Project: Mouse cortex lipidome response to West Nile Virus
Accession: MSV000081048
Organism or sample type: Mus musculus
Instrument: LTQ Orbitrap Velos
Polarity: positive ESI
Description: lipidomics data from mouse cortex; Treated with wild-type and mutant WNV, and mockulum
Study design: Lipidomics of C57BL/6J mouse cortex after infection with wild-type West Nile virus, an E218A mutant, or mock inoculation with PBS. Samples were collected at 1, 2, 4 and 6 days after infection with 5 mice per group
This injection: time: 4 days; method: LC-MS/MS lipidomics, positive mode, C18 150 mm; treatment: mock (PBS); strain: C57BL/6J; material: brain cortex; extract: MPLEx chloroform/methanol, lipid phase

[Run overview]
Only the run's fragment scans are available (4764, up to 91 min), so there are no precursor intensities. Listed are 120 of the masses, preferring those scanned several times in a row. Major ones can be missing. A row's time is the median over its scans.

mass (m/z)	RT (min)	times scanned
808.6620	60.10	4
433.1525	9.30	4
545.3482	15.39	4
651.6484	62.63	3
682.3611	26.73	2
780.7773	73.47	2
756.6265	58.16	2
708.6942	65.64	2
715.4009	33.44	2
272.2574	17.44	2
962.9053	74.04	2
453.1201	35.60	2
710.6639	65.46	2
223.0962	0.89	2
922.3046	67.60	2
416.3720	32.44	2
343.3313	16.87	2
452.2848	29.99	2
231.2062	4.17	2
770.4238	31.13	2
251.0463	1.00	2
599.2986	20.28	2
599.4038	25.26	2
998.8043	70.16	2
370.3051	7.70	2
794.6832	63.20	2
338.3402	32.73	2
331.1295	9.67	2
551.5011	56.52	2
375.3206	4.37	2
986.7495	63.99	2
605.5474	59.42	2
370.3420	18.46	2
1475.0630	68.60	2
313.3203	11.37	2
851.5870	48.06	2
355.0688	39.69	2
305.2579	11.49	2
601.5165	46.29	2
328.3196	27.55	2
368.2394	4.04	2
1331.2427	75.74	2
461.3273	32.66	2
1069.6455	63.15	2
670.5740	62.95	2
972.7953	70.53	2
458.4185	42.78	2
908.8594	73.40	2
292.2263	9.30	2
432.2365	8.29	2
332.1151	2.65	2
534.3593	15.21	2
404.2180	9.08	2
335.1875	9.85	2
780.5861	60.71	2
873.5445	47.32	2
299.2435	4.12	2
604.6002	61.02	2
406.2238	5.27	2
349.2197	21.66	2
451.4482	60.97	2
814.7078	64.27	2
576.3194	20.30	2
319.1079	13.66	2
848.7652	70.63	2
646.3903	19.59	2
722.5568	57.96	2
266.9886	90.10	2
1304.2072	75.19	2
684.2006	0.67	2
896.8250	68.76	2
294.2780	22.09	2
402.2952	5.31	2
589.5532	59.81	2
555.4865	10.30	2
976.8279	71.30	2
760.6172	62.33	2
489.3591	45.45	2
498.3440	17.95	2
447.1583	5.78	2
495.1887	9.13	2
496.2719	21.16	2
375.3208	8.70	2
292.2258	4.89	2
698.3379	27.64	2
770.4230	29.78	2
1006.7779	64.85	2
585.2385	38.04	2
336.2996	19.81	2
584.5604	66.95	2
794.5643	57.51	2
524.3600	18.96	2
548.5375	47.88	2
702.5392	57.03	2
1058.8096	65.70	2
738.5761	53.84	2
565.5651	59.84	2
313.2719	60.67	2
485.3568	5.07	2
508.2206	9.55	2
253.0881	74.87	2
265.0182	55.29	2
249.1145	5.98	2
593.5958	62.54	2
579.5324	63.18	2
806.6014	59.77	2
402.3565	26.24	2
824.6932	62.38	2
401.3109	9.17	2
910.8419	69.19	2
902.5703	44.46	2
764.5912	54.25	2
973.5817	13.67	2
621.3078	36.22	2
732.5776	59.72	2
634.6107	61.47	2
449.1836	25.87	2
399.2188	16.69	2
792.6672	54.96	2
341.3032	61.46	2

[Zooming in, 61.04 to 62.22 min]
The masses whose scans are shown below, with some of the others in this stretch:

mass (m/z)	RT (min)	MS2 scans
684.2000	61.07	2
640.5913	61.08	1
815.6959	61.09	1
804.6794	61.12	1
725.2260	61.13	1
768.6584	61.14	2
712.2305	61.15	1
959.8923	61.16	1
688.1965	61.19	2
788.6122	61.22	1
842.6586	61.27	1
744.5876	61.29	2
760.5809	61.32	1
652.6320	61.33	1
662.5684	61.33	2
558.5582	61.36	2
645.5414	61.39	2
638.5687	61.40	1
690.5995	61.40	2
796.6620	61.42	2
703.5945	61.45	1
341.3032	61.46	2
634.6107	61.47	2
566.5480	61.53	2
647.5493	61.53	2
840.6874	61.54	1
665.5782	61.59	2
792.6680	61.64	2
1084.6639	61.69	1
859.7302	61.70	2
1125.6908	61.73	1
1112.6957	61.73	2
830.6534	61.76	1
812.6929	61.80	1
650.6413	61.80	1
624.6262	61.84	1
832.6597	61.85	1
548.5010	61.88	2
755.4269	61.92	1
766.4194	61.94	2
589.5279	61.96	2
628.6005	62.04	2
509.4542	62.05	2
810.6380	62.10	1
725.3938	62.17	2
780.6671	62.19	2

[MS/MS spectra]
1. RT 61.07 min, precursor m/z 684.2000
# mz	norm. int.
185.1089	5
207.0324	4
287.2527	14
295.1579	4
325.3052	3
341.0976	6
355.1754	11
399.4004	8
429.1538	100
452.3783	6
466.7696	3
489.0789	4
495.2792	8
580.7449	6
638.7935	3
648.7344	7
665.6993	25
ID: Likely siloxane background ion. A better scan would help confirm this.

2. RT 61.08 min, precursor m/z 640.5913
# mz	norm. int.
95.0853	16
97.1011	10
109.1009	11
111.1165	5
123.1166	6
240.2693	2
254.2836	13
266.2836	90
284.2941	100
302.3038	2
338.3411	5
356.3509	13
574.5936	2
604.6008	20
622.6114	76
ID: By mass alone: 123.1166 C9H15+, 111.1165 C8H15+, 109.1009 C8H13+, 97.1011 C7H13+, 95.0853 C7H11+.

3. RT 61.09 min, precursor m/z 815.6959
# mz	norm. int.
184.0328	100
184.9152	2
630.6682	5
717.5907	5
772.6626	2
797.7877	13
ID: Best ion formula, uncertain: C47H96N2O6P+. A better scan would help confirm this.

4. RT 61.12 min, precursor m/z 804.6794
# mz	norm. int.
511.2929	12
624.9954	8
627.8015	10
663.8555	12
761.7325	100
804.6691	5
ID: Best ion formula, uncertain: C46H95NO7P+. A better scan would help confirm this. Much of the strong signal is not assigned to this ion.

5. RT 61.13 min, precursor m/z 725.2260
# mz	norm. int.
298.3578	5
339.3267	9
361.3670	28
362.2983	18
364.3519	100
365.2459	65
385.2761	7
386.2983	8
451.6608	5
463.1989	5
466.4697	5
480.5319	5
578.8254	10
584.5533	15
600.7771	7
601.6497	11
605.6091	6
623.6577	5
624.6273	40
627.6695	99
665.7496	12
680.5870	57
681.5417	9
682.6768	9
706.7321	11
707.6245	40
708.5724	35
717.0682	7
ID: Best ion formula, uncertain: C33H41O18+. Much of the strong signal is not assigned to this ion.

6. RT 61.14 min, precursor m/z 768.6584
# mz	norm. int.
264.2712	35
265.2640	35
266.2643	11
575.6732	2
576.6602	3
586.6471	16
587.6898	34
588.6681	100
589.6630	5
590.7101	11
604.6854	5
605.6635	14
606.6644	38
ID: Best ion formula, uncertain: C46H88NO7+. The selected precursor is its M+2 isotope peak.

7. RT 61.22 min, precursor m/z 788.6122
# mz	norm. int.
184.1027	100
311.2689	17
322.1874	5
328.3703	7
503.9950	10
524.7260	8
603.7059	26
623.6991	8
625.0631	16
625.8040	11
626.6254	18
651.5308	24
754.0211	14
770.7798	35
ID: Best ion formula, uncertain: C44H87NO8P+. A better scan would help confirm this.

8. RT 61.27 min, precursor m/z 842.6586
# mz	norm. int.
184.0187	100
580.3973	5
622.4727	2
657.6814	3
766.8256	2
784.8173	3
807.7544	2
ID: Ion formula C48H93NO8P+; adduct and structure open. A better scan would help confirm this. Much of the strong signal is not assigned to this ion.

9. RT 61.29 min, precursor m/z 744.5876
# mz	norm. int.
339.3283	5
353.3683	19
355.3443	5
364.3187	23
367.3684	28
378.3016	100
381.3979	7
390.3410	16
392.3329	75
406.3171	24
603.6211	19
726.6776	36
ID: Ion formula C42H83NO7P+; adduct and structure open. A better scan would help confirm this.

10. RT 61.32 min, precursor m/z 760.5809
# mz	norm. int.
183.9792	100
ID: Tentatively the lipid PC 34:1 (C42H82NO8P, [M+H]+).

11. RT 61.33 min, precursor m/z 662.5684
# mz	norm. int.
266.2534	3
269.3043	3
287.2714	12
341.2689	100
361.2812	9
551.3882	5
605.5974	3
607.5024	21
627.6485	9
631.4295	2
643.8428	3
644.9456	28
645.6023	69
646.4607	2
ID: Ion formula C41H76NO5+; adduct and structure open. A better scan would help confirm this.

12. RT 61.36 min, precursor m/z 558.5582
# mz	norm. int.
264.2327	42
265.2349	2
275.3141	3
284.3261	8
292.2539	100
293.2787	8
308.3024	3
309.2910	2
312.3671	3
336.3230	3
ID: Ion formula C38H72NO+; adduct and structure open. A better scan would help confirm this.

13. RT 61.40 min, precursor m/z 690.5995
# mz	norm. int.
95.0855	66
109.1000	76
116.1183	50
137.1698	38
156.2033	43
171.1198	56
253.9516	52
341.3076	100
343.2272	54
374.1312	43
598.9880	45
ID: Best ion formula, uncertain: C43H80NO5+.

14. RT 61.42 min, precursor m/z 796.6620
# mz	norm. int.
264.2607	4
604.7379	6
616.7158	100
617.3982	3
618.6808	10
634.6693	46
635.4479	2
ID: Ion formula C47H90NO8+; adduct and structure open. A better scan would help confirm this. Much of the strong signal is not assigned to this ion.

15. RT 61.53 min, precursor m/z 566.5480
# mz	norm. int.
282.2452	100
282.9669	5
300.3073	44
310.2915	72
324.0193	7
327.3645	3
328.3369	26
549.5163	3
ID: Ion formula C36H72NO3+; adduct and structure open. A better scan would help confirm this. Much of the strong signal is not assigned to this ion.

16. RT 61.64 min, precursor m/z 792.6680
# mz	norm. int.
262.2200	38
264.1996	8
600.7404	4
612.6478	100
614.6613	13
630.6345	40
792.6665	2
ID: Ion formula C48H90NO7+; adduct and structure open. A better scan would help confirm this.

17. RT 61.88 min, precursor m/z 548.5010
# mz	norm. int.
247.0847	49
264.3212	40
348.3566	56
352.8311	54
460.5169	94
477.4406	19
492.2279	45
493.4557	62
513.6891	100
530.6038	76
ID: Best ion formula, uncertain: C35H66NO3+. A better scan would help confirm this.

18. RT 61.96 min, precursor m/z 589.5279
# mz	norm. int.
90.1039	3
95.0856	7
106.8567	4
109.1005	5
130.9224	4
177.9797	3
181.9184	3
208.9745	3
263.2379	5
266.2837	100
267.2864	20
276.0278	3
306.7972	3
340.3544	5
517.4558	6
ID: Best ion formula, uncertain: C37H69N2O3+. Another ion of the same compound would help confirm this.
Annotated peaks:
266.2837 = C18H36N+
109.1005 = C8H13+
95.0856 = C7H11+

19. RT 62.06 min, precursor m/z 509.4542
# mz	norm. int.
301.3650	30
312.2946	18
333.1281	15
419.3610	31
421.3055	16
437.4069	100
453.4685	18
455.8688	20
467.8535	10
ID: Best ion formula, uncertain: C32H61O4+. A better scan would help confirm this.

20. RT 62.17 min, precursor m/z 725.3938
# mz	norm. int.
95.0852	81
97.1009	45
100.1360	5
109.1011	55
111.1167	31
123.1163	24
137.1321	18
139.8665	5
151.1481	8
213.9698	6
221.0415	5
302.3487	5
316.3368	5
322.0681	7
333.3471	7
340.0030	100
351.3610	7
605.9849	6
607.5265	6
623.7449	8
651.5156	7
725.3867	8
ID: By mass alone: 151.1481 C11H19+, 137.1321 C10H17+, 123.1163 C9H15+, 111.1167 C8H15+, 109.1011 C8H13+, 97.1009 C7H13+, 95.0852 C7H11+.

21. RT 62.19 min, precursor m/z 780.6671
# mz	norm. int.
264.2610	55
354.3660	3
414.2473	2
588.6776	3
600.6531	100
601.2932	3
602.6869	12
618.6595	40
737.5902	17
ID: Likely the lipid HexCer 41:1;O2 (C47H91NO8, [M+H-H2O]+).

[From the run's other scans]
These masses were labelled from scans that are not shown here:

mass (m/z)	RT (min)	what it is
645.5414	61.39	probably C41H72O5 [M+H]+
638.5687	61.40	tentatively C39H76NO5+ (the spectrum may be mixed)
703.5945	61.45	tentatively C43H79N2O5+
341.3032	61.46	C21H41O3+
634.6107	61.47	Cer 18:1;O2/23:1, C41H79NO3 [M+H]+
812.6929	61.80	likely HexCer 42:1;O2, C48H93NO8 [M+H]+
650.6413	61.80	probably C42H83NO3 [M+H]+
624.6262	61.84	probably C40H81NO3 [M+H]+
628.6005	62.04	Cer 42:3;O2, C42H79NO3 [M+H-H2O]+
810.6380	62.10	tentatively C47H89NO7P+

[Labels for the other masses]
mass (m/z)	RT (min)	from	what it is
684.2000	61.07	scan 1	probably a siloxane background ion
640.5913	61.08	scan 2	no label
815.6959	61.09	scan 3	tentatively C47H96N2O6P+
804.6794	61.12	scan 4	tentatively C46H95NO7P+ (the spectrum may be mixed)
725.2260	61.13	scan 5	tentatively C33H41O18+ (the spectrum may be mixed)
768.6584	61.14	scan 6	perhaps an isotope peak of C46H88NO7+
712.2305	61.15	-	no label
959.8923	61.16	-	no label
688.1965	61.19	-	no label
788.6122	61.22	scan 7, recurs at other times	tentatively C44H87NO8P+ (perhaps background, or a peak's tail)
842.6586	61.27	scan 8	probably C48H93NO8P+ (the spectrum may be mixed)
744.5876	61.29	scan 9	probably C42H83NO7P+
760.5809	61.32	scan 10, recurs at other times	tentatively PC 34:1, C42H82NO8P [M+H]+ (perhaps background, or a peak's tail)
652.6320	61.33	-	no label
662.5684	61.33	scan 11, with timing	probably [M+NH4]+ of the molecule that gives 645.5414 (C41H72O5)
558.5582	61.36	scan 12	probably C38H72NO+
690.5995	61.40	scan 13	tentatively C43H80NO5+
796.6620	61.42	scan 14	probably C47H90NO8+ (the spectrum may be mixed)
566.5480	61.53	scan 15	probably C36H72NO3+ (the spectrum may be mixed)
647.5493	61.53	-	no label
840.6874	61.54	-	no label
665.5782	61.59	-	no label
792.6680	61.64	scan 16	probably C48H90NO7+
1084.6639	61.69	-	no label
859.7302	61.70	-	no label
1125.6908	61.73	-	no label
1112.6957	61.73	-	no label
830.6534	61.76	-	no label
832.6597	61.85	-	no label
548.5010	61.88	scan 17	tentatively C35H66NO3+
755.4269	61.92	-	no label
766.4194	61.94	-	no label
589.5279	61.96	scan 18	tentatively C37H69N2O3+
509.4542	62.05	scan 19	tentatively C32H61O4+
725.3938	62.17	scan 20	no label
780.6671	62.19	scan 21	likely HexCer 41:1;O2, C47H91NO8 [M+H-H2O]+

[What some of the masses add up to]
- At 61.39 min, 2 masses probably come from one molecule, C41H72O5: 645.5414 [M+H]+ and 662.5684 [M+NH4]+.